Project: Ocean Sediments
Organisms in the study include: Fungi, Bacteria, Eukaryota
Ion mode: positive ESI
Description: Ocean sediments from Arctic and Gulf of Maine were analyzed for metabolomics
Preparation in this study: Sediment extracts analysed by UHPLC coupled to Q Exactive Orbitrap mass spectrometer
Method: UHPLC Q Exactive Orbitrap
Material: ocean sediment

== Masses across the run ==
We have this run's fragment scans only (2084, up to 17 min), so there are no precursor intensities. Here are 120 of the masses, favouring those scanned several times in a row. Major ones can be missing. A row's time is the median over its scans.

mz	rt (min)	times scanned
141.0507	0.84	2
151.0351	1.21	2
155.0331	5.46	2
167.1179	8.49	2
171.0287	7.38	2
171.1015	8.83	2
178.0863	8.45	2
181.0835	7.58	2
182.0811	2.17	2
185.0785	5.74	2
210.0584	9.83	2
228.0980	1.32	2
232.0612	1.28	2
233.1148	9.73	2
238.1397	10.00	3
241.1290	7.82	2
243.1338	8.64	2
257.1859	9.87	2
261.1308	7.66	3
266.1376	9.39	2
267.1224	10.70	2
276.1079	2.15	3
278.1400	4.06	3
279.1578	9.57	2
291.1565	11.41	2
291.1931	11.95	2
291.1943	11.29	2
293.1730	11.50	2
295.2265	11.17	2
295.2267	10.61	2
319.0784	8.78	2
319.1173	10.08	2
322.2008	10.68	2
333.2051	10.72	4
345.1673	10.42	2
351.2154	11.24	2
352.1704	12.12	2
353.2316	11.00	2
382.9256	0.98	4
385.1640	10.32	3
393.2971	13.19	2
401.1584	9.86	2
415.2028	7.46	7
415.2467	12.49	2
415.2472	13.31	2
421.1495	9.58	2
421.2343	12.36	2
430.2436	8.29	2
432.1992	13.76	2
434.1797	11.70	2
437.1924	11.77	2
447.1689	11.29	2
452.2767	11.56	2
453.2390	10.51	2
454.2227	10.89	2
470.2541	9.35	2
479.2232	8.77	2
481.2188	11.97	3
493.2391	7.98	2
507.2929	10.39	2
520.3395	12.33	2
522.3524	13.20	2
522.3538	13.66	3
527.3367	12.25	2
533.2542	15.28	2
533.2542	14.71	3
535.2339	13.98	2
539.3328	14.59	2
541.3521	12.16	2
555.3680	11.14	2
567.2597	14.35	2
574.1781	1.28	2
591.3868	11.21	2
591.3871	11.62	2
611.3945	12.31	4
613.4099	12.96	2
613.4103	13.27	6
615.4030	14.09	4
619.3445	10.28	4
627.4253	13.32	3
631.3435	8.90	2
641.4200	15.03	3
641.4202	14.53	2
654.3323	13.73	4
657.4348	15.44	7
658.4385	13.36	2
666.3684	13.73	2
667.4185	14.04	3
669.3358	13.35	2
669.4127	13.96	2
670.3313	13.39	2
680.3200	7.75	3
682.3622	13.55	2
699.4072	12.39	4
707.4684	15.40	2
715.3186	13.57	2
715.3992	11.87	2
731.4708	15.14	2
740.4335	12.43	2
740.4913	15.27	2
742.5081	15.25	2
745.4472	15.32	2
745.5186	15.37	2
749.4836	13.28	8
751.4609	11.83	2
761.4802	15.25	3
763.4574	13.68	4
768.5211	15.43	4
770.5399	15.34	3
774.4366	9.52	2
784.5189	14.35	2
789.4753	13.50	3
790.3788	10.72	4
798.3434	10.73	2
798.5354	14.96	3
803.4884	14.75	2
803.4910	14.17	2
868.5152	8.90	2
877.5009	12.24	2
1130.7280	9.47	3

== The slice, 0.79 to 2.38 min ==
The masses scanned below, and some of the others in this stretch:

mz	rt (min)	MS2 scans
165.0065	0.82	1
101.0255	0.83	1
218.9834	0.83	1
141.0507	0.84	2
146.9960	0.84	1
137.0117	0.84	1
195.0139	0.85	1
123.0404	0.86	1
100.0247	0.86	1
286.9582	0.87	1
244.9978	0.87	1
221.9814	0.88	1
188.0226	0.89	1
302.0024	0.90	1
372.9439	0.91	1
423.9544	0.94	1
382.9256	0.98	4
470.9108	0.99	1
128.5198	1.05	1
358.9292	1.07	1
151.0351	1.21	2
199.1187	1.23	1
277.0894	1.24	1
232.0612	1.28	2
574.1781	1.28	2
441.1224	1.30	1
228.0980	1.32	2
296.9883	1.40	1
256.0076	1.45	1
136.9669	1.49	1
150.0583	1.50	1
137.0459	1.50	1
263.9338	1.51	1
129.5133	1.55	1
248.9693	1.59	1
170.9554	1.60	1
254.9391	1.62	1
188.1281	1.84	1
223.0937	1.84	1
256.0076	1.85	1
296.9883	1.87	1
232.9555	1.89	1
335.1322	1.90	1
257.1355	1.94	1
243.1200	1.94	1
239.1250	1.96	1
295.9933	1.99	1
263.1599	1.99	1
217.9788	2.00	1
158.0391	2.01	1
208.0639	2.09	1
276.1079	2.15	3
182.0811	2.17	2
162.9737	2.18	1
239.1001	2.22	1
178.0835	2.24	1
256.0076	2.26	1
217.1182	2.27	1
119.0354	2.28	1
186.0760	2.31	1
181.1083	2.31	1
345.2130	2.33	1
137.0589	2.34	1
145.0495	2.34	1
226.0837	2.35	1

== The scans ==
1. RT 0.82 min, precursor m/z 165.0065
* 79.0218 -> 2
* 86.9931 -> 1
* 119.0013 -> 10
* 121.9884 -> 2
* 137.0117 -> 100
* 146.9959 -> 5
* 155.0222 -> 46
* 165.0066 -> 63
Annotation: Reads as calcium adduct ion (CaC3H9O5+).

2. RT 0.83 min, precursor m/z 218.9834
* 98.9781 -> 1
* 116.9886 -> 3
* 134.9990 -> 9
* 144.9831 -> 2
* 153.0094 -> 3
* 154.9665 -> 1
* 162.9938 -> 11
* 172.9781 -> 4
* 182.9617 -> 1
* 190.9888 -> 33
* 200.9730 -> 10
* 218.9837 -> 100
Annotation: Ion formula probably C7H4N2NaO3S+. This spectrum alone may not be enough to confirm it.
Peak formulas, by exact mass: 134.9990: C4H4N2NaS+ (C3O3 lost); 162.9938: C5H4N2NaOS+ (C2O2 lost); 190.9888: C6H4N2NaO2S+ (CO lost); 218.9837: C7H4N2NaO3S+ (precursor)

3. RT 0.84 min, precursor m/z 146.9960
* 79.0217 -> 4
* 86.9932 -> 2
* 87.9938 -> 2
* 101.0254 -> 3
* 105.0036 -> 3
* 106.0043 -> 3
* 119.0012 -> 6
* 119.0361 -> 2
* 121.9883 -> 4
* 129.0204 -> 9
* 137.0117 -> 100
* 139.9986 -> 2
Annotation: Reads as metal adduct ion.

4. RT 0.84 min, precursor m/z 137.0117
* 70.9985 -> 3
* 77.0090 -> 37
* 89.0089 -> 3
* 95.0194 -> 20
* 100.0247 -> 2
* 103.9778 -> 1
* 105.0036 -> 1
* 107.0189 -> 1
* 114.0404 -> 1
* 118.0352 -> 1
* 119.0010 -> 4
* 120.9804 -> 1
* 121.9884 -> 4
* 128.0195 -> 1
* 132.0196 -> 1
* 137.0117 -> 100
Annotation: Reads as magnesium adduct ion (MgC2H9O3S+).

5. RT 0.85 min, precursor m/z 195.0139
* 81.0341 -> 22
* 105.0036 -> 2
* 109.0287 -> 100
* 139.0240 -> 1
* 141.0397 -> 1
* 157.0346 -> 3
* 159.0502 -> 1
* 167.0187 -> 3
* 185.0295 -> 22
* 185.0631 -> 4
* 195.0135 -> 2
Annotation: Ranked ion formulas (unconfirmed): C6H11O3S2+, score 0.21. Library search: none.

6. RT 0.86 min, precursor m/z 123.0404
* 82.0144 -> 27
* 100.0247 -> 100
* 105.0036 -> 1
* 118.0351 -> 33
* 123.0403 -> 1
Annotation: Reads as magnesium adduct ion (MgC4H7N2O+).

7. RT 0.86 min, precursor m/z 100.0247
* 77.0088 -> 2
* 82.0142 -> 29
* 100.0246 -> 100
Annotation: Reads as magnesium adduct ion (MgC2H6NO2+).

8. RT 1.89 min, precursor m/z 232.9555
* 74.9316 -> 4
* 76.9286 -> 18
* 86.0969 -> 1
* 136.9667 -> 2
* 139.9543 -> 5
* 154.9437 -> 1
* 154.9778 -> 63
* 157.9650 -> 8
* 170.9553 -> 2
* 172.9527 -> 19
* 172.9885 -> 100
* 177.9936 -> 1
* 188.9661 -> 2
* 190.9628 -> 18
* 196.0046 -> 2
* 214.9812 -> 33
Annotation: Reads as inorganic or metal-containing ion.

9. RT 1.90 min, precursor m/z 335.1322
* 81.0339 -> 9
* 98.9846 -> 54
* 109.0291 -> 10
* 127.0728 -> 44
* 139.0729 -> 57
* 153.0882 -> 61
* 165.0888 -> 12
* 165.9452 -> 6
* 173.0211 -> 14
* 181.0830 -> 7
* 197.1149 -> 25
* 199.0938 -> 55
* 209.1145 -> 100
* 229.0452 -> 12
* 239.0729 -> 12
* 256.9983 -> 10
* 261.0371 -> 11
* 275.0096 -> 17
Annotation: Fragments with one fitting formula: 109.0291 C6H5O2+, 81.0339 C5H5O+. No confident formula. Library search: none.

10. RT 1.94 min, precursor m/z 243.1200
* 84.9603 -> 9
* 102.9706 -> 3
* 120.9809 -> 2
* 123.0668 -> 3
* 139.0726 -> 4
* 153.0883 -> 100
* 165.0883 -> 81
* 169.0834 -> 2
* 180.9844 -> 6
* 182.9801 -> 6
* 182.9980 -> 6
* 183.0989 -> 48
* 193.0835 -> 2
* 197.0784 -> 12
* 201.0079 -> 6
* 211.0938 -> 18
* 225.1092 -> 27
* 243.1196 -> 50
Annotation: Mass differences fit H2O to 225.1092, CH4O to 211.0938, C2H6O to 197.0784, C2H4O2 to 183.0989. No confident formula. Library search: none.

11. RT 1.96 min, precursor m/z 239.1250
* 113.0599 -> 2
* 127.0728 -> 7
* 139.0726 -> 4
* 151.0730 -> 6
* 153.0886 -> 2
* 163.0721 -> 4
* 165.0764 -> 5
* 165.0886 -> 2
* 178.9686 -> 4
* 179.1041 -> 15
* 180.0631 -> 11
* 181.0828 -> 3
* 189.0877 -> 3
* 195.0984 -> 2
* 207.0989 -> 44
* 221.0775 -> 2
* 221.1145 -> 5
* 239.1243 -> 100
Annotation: Ion formula probably C9H15N6O2+.
Peak formulas, by exact mass: 165.0886: C6H9N6+ (C3H6O2 lost); 179.1041: C7H11N6+ (C2H4O2 lost); 181.0828: C6H9N6O+ (C3H6O lost); 207.0989: C8H11N6O+ (CH4O lost); 221.1145: C9H13N6O+ (H2O lost); 239.1243: C9H15N6O2+ (precursor)

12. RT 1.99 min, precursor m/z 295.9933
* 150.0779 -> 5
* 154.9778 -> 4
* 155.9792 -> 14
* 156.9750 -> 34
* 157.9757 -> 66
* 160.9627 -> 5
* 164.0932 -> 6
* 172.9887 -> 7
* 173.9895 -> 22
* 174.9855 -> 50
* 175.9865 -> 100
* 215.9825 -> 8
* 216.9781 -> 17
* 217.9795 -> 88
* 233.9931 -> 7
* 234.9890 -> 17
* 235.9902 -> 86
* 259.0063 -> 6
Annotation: Reads as inorganic or metal-containing ion.

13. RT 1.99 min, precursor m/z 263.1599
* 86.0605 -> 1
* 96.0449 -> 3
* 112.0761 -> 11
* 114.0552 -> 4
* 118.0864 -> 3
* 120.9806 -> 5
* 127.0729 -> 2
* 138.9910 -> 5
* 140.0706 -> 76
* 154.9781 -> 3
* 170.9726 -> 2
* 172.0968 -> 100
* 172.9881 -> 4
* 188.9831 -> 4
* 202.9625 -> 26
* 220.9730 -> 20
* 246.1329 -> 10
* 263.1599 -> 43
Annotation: C11H23N2O5+; most likely C11H22N2O5 as [M+H]+. No structure assigned.
Peak formulas, by exact mass: 112.0761: C6H10NO+; 140.0706: C7H10NO2+; 172.0968: C8H14NO3+ (C3H9NO2 lost); 263.1599: C11H23N2O5+ (precursor)

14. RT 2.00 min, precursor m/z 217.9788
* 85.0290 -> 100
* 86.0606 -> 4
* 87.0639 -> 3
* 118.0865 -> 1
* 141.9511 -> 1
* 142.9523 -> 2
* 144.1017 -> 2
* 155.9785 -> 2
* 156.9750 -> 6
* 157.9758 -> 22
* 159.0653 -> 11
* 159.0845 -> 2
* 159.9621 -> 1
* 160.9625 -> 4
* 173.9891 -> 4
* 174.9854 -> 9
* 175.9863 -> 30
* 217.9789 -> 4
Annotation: Reads as inorganic or metal-containing ion.

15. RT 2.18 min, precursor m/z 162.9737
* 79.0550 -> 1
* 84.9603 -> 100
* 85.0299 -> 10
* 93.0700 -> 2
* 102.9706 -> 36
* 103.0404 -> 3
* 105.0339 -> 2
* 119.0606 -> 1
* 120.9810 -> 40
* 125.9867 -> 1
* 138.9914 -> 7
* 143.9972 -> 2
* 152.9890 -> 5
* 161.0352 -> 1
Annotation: Reads as inorganic or metal-containing ion.

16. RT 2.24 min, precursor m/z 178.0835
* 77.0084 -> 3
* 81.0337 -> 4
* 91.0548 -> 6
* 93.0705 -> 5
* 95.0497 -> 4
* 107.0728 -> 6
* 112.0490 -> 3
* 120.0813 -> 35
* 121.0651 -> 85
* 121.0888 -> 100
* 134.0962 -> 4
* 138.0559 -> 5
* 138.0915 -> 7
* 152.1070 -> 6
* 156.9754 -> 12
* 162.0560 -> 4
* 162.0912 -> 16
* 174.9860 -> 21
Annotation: Fragments with one fitting formula: 138.0915 C8H12NO+, 93.0705 C7H9+. No confident formula. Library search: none.

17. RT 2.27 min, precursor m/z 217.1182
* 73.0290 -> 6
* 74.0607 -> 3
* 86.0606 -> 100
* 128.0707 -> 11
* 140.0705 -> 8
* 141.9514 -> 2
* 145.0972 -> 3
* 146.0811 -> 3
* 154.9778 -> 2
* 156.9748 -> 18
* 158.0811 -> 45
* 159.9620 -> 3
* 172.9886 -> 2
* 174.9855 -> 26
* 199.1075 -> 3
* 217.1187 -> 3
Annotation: The ion is C9H17N2O4+. Class: Carboxylic acids and derivatives.
Peak formulas, by exact mass: 73.0290: C3H5O2+; 86.0606: C4H8NO+; 128.0707: C6H10NO2+ (C3H7NO2 lost); 140.0705: C7H10NO2+ (C2H7NO2 lost); 158.0811: C7H12NO3+ (C2H5NO lost); 217.1187: C9H17N2O4+ (precursor)

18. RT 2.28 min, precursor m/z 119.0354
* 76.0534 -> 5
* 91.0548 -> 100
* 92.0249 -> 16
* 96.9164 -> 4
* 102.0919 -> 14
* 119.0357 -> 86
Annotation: Ion formula probably C5H3N4+. This ion alone may not settle the call.

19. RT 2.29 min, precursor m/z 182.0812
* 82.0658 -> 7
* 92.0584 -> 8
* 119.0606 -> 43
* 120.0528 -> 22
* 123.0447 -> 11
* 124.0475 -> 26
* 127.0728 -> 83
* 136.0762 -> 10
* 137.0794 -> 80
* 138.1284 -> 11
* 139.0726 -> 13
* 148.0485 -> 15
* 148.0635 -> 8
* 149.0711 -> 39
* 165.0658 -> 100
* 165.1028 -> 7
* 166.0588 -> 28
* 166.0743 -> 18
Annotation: Ion formula probably C9H12NO3+. Much of the strong signal is not assigned to this ion.

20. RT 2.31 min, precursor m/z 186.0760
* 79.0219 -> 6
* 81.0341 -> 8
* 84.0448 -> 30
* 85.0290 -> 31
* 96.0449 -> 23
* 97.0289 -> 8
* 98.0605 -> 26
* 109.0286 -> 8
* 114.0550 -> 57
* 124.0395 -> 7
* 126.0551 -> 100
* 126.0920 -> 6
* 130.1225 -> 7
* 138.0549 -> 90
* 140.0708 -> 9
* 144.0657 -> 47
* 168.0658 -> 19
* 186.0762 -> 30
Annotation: The ion is C8H12NO4+.
Peak formulas, by exact mass: 81.0341: C5H5O+; 84.0448: C4H6NO+; 85.0290: C4H5O2+; 96.0449: C5H6NO+ (C3H6O3 lost); 97.0289: C5H5O2+ (C3H7NO2 lost); 98.0605: C5H8NO+ (C3H4O3 lost); 109.0286: C6H5O2+ (C2H7NO2 lost); 114.0550: C5H8NO2+ (C3H4O2 lost); 124.0395: C6H6NO2+ (C2H6O2 lost); 126.0551: C6H8NO2+ (C2H4O2 lost); 138.0549: C7H8NO2+ (CH4O2 lost); 140.0708: C7H10NO2+ (CH2O2 lost); 144.0657: C6H10NO3+ (C2H2O lost); 168.0658: C8H10NO3+ (H2O lost); 186.0762: C8H12NO4+ (precursor)

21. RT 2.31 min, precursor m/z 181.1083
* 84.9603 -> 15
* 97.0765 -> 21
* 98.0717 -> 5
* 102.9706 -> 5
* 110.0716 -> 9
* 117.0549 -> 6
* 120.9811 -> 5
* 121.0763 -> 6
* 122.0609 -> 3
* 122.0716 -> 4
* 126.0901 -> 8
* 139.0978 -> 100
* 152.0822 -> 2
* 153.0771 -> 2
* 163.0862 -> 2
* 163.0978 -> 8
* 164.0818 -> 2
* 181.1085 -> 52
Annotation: The ion is C8H13N4O+.
Peak formulas, by exact mass: 97.0765: C5H9N2+ (C3H4N2O lost); 98.0717: C4H8N3+ (C4H5NO lost); 110.0716: C5H8N3+ (C3H5NO lost); 121.0763: C7H9N2+ (CH4N2O lost); 139.0978: C6H11N4+ (C2H2O lost); 163.0978: C8H11N4+ (H2O lost); 181.1085: C8H13N4O+ (precursor)

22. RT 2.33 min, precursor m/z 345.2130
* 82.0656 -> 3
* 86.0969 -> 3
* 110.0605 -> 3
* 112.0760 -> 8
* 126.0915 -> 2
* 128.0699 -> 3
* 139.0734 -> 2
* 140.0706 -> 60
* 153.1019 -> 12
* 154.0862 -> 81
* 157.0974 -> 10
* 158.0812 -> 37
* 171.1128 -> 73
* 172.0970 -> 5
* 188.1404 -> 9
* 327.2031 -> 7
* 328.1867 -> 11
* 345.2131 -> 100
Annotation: C15H29N4O5+; most likely C15H28N4O5 as [M+H]+. No structure assigned.
Peak formulas, by exact mass: 112.0760: C6H10NO+; 140.0706: C7H10NO2+; 153.1019: C8H13N2O+; 154.0862: C8H12NO2+; 157.0974: C7H13N2O2+; 158.0812: C7H12NO3+; 171.1128: C8H15N2O2+; 172.0970: C8H14NO3+; 188.1404: C8H18N3O2+; 327.2031: C15H27N4O4+ (H2O lost); 328.1867: C15H26N3O5+ (NH3 lost); 345.2131: C15H29N4O5+ (precursor)

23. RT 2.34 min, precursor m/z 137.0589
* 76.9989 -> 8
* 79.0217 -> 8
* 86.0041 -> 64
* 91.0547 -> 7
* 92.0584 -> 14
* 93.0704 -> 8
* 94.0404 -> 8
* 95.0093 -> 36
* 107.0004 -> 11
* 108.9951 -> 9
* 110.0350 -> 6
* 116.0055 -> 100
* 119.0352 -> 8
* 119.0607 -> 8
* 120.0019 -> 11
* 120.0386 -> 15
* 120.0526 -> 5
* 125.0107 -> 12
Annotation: Fragments with one fitting formula: 110.0350 C4H4N3O+, 94.0404 C4H4N3+, 93.0704 C7H9+, 91.0547 C7H7+. No confident formula. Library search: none.

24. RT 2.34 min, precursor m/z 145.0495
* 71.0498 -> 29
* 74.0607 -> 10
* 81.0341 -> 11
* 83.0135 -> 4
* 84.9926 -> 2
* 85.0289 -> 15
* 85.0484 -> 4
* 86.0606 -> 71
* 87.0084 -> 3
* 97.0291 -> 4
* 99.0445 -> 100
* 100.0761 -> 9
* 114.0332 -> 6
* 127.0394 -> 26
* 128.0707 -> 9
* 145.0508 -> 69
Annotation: The ion is C6H9O4+.
Peak formulas, by exact mass: 71.0498: C4H7O+ (C2H2O3 lost); 81.0341: C5H5O+ (CH2O2 + H2O lost); 83.0135: C4H3O2+ (C2H6O2 lost); 85.0289: C4H5O2+ (C2H4O2 lost); 99.0445: C5H7O2+ (CH2O2 lost); 127.0394: C6H7O3+ (H2O lost); 145.0508: C6H9O4+ (precursor)

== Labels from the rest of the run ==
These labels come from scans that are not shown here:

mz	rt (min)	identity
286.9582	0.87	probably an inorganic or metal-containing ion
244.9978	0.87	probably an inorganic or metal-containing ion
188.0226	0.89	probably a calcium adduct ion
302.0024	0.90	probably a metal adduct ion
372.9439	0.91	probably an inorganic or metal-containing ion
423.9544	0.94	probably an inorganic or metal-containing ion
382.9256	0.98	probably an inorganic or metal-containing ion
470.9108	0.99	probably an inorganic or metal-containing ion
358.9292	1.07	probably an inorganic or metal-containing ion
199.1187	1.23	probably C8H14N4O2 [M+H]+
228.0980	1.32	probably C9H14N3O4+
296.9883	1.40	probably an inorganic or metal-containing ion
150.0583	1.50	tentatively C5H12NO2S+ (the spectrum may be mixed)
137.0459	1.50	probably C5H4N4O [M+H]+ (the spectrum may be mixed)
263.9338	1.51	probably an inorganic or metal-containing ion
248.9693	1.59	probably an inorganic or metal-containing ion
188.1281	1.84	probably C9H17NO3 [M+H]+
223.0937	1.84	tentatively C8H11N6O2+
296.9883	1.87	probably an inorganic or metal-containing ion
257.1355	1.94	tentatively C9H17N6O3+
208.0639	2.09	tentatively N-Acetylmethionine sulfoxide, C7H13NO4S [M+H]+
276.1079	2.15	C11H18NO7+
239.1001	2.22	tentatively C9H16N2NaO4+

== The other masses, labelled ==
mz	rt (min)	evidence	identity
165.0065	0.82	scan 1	probably a calcium adduct ion
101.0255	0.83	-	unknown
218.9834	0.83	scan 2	tentatively C7H4N2NaO3S+
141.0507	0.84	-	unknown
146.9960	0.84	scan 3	probably a metal adduct ion
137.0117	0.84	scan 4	probably a magnesium adduct ion
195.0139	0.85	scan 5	unknown
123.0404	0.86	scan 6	probably a magnesium adduct ion
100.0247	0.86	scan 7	probably a magnesium adduct ion
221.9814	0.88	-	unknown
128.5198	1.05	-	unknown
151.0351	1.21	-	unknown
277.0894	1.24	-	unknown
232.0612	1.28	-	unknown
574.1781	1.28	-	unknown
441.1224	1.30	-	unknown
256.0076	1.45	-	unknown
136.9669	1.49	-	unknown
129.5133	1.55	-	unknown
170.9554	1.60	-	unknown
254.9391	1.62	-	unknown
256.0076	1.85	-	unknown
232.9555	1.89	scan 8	probably an inorganic or metal-containing ion
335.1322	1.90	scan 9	unknown
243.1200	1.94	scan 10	unknown
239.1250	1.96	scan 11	tentatively C9H15N6O2+
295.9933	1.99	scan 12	probably an inorganic or metal-containing ion
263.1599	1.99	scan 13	probably C11H22N2O5 [M+H]+
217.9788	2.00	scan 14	probably an inorganic or metal-containing ion
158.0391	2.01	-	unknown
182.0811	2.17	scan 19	tentatively C9H12NO3+ (the spectrum may be mixed)
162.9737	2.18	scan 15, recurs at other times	probably an inorganic or metal-containing ion (perhaps background, or a peak's tail)
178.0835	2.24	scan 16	unknown
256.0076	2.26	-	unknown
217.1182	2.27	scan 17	C9H17N2O4+
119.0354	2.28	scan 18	tentatively C5H3N4+
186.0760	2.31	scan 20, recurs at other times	C8H12NO4+ (perhaps background, or a peak's tail)
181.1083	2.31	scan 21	C8H13N4O+
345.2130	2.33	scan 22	probably C15H28N4O5 [M+H]+
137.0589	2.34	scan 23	unknown
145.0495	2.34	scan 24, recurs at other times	C6H9O4+ (perhaps background, or a peak's tail)
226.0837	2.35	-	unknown